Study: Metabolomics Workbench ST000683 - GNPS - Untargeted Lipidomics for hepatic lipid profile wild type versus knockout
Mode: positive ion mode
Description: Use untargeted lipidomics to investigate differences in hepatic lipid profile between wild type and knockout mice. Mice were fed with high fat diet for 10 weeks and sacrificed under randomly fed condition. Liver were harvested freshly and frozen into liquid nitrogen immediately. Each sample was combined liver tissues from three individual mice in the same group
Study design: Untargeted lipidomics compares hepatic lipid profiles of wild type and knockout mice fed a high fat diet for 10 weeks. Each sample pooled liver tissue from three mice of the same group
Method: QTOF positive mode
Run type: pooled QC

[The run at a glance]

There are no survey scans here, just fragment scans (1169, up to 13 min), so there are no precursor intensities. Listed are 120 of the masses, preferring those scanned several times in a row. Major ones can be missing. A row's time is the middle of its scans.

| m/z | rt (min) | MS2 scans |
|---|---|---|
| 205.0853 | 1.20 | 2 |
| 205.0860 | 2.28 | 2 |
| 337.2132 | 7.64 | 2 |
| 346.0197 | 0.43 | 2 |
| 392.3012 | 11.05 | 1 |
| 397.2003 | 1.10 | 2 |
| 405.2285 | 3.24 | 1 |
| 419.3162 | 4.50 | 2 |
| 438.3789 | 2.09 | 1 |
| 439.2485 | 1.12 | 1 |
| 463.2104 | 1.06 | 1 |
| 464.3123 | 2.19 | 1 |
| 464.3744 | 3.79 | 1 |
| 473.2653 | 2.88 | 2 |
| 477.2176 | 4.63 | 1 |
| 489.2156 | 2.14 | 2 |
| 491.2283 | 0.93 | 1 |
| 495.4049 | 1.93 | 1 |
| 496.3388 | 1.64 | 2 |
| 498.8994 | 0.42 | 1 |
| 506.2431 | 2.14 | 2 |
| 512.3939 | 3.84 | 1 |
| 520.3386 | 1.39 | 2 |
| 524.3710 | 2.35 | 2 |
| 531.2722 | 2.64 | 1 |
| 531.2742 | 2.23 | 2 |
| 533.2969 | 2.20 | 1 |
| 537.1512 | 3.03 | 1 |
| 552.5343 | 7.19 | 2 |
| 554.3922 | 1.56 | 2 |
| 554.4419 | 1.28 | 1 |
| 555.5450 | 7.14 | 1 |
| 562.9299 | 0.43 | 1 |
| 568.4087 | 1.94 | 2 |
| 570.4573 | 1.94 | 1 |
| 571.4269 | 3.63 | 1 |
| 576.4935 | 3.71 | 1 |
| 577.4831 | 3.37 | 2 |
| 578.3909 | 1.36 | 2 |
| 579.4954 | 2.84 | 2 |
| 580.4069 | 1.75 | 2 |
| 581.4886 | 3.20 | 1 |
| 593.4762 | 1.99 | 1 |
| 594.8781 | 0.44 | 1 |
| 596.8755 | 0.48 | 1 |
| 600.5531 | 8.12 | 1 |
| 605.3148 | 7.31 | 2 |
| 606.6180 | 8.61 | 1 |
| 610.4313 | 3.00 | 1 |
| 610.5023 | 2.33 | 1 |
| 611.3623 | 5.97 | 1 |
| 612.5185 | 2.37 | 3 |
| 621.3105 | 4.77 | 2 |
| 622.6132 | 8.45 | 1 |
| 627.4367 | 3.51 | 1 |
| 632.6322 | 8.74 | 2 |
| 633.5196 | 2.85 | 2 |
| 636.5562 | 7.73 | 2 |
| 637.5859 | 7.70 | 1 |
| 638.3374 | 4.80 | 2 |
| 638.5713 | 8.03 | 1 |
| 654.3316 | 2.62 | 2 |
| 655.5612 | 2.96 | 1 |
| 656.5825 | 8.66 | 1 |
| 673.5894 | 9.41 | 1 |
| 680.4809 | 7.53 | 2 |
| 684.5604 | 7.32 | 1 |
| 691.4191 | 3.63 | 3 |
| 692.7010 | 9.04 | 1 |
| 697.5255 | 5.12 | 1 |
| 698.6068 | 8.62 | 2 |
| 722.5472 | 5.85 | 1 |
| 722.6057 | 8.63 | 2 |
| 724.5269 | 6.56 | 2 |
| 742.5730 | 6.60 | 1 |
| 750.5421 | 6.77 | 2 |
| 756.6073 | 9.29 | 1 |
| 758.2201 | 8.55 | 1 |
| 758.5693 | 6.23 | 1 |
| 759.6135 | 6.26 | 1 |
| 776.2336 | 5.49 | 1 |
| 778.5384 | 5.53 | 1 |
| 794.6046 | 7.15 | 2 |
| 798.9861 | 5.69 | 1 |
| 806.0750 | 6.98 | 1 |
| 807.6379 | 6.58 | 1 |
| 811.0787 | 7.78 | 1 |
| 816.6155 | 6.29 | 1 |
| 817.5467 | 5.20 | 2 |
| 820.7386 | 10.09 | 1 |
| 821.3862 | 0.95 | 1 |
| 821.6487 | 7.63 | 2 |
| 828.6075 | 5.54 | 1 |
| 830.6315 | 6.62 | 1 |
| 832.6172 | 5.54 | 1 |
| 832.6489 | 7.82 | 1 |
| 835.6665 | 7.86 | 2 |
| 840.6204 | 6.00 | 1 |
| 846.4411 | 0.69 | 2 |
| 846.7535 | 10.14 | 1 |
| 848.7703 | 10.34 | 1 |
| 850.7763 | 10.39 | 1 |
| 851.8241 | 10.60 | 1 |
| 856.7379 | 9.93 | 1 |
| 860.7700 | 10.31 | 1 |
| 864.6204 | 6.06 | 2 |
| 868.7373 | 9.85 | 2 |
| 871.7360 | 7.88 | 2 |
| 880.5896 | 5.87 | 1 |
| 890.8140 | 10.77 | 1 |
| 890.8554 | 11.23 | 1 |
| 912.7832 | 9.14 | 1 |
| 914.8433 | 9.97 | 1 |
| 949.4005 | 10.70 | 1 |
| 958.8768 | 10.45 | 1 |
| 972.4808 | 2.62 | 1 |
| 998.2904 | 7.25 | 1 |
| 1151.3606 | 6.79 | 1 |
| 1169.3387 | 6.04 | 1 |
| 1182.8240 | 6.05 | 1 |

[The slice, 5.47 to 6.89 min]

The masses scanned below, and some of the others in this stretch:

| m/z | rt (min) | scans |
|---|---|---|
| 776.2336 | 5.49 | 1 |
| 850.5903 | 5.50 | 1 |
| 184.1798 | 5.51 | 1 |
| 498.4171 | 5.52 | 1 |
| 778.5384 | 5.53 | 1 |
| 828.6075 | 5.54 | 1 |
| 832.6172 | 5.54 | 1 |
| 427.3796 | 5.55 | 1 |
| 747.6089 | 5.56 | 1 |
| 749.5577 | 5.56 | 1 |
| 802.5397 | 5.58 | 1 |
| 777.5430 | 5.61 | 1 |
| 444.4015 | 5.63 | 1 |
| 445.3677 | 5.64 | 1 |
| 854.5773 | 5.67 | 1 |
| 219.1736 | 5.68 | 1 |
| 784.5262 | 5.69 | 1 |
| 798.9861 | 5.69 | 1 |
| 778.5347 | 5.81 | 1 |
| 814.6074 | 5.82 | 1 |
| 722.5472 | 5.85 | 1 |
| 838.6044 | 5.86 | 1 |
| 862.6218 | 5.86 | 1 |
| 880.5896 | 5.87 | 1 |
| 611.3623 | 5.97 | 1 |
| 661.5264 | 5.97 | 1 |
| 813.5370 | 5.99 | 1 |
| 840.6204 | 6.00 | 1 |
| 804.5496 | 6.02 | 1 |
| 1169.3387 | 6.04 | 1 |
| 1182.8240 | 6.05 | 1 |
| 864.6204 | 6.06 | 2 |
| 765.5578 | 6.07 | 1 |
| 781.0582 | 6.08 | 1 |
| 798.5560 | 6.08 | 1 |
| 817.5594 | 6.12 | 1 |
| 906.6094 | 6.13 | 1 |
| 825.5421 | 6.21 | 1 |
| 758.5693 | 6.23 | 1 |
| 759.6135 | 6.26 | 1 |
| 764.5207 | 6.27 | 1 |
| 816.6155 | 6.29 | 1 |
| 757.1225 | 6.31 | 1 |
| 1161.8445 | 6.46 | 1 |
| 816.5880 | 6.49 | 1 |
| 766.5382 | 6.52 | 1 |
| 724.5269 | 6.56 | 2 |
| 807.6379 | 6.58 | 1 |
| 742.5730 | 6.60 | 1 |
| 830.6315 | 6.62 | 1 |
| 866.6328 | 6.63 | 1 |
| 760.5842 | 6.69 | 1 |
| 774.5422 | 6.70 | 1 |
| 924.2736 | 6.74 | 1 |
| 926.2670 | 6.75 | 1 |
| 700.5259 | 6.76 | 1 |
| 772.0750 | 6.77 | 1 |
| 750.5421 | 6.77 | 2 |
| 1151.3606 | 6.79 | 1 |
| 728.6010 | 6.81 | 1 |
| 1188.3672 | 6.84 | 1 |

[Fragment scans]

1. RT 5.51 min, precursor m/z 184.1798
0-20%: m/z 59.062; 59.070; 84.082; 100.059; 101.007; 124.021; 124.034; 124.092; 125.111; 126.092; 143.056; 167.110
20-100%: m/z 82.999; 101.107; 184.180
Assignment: Ion formula probably C10H22N3+. Another ion of the same compound would help confirm this. Estimated probability 0.61.
Fragment ions: 101.107: C5H13N2+ loss of C5H9N | 184.180: precursor

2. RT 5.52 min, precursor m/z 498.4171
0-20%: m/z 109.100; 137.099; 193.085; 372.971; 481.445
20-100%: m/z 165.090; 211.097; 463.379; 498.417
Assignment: C29H56NO5+; most likely C29H52O5 as [M+NH4]+. No structure assigned. Estimated probability 0.98.
Fragment ions: 165.090: C10H13O2+ | 193.085: C11H13O3+ | 211.097: C11H15O4+ | 463.379: C29H51O4+ loss of H2O + NH3 | 498.417: precursor

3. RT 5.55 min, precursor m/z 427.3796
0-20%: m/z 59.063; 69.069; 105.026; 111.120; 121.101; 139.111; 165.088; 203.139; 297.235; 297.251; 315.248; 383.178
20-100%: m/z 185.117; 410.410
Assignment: C26H51O4+; most likely C26H50O4 as [M+H]+. No structure assigned. Estimated probability 0.89. Class: Fatty Acyls. A better scan would help confirm this.
Candidates for C26H50O4 [M+H]+, with the chance of each: 0.06 bis (2ethylhexyl) sebacate, CCCCC(CC)COC(=O)CCCCCCCCC(=O)OCC(CC)CCCC | 0.05 Dioctyl sebacate, CCCCCCCCOC(=O)CCCCCCCCC(=O)OCCCCCCCC | 0.89 none of these
Fragment ions: 69.069: C5H9+ | 121.101: C9H13+ | 185.117: C10H17O3+

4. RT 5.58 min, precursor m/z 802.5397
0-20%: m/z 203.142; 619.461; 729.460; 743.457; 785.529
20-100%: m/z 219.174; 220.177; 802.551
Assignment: C44H78NNaO8P+; most likely C44H78NO8P as [M+Na]+. No structure assigned. Estimated probability 0.79. Class: Glycerophospholipids.
Fragment ions: 219.174: C15H23O+ | 785.529: C44H77NNaO7P+•

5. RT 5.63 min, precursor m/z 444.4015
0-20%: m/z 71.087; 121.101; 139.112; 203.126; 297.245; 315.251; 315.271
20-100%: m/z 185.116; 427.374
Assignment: Neutral losses: NH3 to 427.374. Small ions: 121.101 C9H13+. No formula scored well. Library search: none.

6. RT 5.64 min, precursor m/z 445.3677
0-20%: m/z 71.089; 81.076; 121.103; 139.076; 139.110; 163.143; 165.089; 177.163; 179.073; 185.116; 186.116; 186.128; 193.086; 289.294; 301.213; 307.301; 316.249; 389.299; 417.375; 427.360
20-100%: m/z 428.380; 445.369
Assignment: Composition C29H49O3+; not identified further. A better scan would help confirm this.

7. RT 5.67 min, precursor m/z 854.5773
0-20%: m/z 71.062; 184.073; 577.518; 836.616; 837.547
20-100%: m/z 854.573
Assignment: Ion formula probably C43H85NO13P+. Estimated probability 0.59.
Fragment ions: 184.073: C5H15NO4P+ | 577.518: C37H69O4+ | 837.547: C43H82O13P+ loss of NH3 | 854.573: precursor

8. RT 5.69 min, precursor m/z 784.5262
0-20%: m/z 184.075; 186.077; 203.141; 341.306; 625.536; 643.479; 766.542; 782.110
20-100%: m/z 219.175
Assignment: Tentatively Irganox 3114, CC(C)(C)c1cc(Cn2c(=O)n(Cc3cc(C(C)(C)C)c(O)c(C(C)(C)C)c3)c(=O)n(Cc3cc(C(C)(C)C)c(O)c(C(C)(C)C)c3)c2=O)cc(C(C)(C)C)c1O (C48H69N3O6, [M+H]+). Estimated probability 0.58. Class: Benzene and substituted derivatives.
Candidates for C48H69N3O6 [M+H]+, with the chance of each: 0.58 Irganox 3114, CC(C)(C)c1cc(Cn2c(=O)n(Cc3cc(C(C)(C)C)c(O)c(C(C)(C)C)c3)c(=O)n(Cc3cc(C(C)(C)C)c(O)c(C(C)(C)C)c3)c2=O)cc(C(C)(C)C)c1O | 0.03 CC(C)(C)c1cc(Cn2c(=O)n(Cc3cc(C(C)(C)C)c(O)c(C(C)(C)C)c3)c(=O)n(Cc3ccc(C(C)(C)C)c(O)c3C(C)(C)C)c2=O)cc(C(C)(C)C)c1O | 0.39 none of these
Fragment ions: 219.175: C15H23O+

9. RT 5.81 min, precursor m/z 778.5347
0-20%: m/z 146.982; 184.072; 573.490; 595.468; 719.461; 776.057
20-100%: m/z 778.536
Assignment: Ion formula probably C42H78NNaO8P+. Estimated probability 0.51.
Fragment ions: 146.982: C2H5NaO4P+ | 573.490: C37H65O4+ | 719.461: C39H69NaO8P+ loss of C3H9N | 778.536: precursor

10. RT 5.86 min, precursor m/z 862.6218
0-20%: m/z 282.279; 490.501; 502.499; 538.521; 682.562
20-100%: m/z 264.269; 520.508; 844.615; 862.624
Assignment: Tentatively the lipid Hex2Cer 34:1;O2 (C46H87NO13, [M+H]+). Estimated probability 0.67.
Fragment ions: 264.269: C18H34N+ | 502.499: C34H64NO+ | 520.508: C34H66NO2+ | 538.521: C34H68NO3+ | 682.562: C40H76NO7+ | 844.615: C46H86NO12+ loss of H2O | 862.624: precursor

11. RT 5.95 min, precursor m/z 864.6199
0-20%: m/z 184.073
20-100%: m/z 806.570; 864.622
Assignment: Ion formula probably C46H88NO13+. What was isolated is the M+2 isotope of that ion.

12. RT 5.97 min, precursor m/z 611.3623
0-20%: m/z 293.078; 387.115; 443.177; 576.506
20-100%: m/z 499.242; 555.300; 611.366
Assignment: Ion formula probably C40H52O3P+. Estimated probability 0.66. Class: Benzene and substituted derivatives.
Candidates for C40H51O3P [M+H]+, with the chance of each: 0.10 CC(C)(C)c1ccc(OP(Oc2ccc(-c3ccccc3)cc2)Oc2ccc(C(C)(C)C)cc2C(C)(C)C)c(C(C)(C)C)c1 (in silico) | 0.90 none of these
Fragment ions: 387.115: C24H20O3P+ | 443.177: C28H28O3P+ | 499.242: C32H36O3P+ | 555.300: C36H44O3P+ loss of C4H8 | 611.366: precursor

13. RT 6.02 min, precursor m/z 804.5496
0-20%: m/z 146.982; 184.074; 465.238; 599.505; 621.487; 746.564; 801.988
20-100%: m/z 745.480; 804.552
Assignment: C44H80NNaO8P+; most likely C44H80NO8P as [M+Na]+. No structure assigned. Estimated probability 0.74. Class: Glycerophospholipids.
Fragment ions: 146.982: C2H5NaO4P+ | 599.505: C39H67O4+ | 745.480: C41H71NaO8P+ loss of C3H9N | 804.552: precursor

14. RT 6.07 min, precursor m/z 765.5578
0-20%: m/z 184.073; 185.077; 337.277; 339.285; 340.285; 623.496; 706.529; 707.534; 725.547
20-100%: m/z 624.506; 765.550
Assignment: Ion formula probably C43H78N2O7P+.

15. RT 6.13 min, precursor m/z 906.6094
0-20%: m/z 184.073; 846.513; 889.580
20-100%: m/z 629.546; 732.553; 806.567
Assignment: Composition C47H89NO13P+; not identified further.

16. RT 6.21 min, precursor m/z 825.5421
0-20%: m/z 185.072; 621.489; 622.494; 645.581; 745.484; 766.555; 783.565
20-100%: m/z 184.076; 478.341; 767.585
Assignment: Ion formula probably C44H78N2O10P+. A better scan would help confirm this.

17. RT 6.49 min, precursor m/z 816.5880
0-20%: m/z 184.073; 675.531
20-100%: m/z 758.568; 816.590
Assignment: Composition C48H83NO7P+; not identified further. A better scan would help confirm this.

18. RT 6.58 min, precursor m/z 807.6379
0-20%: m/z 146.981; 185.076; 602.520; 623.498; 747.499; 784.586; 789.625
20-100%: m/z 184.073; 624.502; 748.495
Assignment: Tentatively the lipid SM 42:5;O2 (C47H87N2O6P, [M+H]+). Estimated probability 0.69.
Fragment ions: 184.073: C5H15NO4P+ | 624.502: C36H69N2O4P+•

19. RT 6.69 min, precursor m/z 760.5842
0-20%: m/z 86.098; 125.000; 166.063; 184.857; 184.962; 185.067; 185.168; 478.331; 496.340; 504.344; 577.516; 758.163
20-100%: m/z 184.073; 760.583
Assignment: PC 34:1, C42H82NO8P, [M+H]+; phosphatidylcholine by its class-specific fragments.
Fragment ions: 125.000: C2H6O4P+ | 184.073: C5H15NO4P+ | 496.340: C24H51NO7P+ | 760.583: precursor

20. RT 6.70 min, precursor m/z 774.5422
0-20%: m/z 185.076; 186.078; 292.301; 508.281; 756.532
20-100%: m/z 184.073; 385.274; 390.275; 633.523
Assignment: Composition C45H77NO7P+; not identified further. Estimated probability 1.00. Class: Glycerophospholipids.
Fragment ions: 184.073: C5H15NO4P+ | 385.274: C25H37O3+ | 390.275: C20H41NO4P+ | 508.281: C27H43NO6P+ | 633.523: C43H69O3+

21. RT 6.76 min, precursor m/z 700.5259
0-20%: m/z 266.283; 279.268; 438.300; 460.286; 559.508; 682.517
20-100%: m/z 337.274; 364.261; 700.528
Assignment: Tentatively the lipid PE O-34:3 (C39H74NO7P, [M+H]+). Estimated probability 0.58.
Fragment ions: 337.274: C21H37O3+ | 364.261: C18H39NO4P+ | 559.508: C37H67O3+ | 700.528: precursor

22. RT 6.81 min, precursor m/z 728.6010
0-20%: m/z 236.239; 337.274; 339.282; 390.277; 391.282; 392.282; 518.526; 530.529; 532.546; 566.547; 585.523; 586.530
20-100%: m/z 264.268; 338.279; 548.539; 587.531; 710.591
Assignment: C42H82NO8+; most likely C42H81NO8 as [M+H]+. No structure assigned. Estimated probability 0.88. Class: Sphingolipids.
Fragment ions: 264.268: C18H34N+ | 337.274: C21H37O3+ | 530.529: C36H68NO+ | 548.539: C36H70NO2+ | 566.547: C36H72NO3+ | 585.523: C39H69O3+ | 710.591: C42H80NO7+ loss of H2O

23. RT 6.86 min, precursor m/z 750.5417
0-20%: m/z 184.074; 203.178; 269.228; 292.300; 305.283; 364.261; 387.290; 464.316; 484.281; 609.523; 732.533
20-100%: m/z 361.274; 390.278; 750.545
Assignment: Composition C43H77NO7P+; not identified further. Estimated probability 0.99. Class: Glycerophospholipids.
Fragment ions: 184.074: C5H15NO4P+ | 203.178: C15H23+ | 292.300: C20H38N+ | 361.274: C23H37O3+ | 387.290: C25H39O3+ | 484.281: C25H43NO6P+ | 732.533: C43H75NO6P+ loss of H2O | 750.545: precursor

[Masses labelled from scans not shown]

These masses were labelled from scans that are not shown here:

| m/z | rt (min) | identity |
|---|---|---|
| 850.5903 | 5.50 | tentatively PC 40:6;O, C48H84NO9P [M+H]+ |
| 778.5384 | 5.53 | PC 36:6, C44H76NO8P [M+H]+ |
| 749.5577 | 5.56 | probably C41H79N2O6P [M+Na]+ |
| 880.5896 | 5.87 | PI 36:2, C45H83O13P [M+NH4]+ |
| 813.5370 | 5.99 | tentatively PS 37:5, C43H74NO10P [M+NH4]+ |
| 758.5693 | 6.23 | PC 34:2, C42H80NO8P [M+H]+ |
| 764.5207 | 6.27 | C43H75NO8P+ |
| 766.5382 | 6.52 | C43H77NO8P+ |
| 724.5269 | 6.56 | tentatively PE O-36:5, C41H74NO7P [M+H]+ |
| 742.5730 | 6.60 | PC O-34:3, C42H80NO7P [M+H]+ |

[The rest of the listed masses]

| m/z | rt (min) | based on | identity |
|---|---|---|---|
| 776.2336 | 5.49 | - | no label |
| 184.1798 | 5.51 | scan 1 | tentatively C10H22N3+ |
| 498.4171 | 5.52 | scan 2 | probably C29H52O5 [M+NH4]+ |
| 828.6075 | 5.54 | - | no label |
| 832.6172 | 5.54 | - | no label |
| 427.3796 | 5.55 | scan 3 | probably C26H50O4 [M+H]+ |
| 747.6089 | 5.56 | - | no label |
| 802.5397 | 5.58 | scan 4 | probably C44H78NO8P [M+Na]+ |
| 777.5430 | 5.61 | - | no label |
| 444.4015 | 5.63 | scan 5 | no label |
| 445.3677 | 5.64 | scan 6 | probably C29H49O3+ |
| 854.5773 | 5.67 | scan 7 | tentatively C43H85NO13P+ |
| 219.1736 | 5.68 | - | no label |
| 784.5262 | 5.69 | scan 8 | tentatively Irganox 3114, C48H69N3O6 [M+H]+, usually a lab contaminant |
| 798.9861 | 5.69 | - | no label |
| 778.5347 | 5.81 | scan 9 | tentatively C42H78NNaO8P+ |
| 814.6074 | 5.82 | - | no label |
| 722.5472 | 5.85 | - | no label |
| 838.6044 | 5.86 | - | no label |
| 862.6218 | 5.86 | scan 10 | tentatively Hex2Cer 34:1;O2, C46H87NO13 [M+H]+ |
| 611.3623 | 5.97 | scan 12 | tentatively C40H52O3P+ |
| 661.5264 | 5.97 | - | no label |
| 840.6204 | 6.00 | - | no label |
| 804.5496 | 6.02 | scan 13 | probably C44H80NO8P [M+Na]+ |
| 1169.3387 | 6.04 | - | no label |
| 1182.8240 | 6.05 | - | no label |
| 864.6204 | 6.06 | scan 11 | perhaps an isotope peak of C46H88NO13+ |
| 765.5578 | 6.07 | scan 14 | tentatively C43H78N2O7P+ |
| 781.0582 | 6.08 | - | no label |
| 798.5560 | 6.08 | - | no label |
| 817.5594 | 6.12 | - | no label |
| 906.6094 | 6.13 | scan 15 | probably C47H89NO13P+ |
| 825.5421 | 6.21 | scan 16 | tentatively C44H78N2O10P+ |
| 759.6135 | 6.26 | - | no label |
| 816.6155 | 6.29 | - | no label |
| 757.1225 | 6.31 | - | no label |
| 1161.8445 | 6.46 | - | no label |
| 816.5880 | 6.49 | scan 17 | probably C48H83NO7P+ |
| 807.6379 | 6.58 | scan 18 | tentatively SM 42:5;O2, C47H87N2O6P [M+H]+ |
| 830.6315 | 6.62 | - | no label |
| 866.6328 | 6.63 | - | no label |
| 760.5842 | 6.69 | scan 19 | PC 34:1, C42H82NO8P [M+H]+ |
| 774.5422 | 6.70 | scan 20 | C45H77NO7P+ |
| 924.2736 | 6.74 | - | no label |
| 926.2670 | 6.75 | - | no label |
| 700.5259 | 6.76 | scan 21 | tentatively PE O-34:3, C39H74NO7P [M+H]+ |
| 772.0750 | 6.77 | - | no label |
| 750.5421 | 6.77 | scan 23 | C43H77NO7P+ |
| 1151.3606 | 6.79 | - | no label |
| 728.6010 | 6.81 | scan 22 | probably C42H81NO8 [M+H]+ |
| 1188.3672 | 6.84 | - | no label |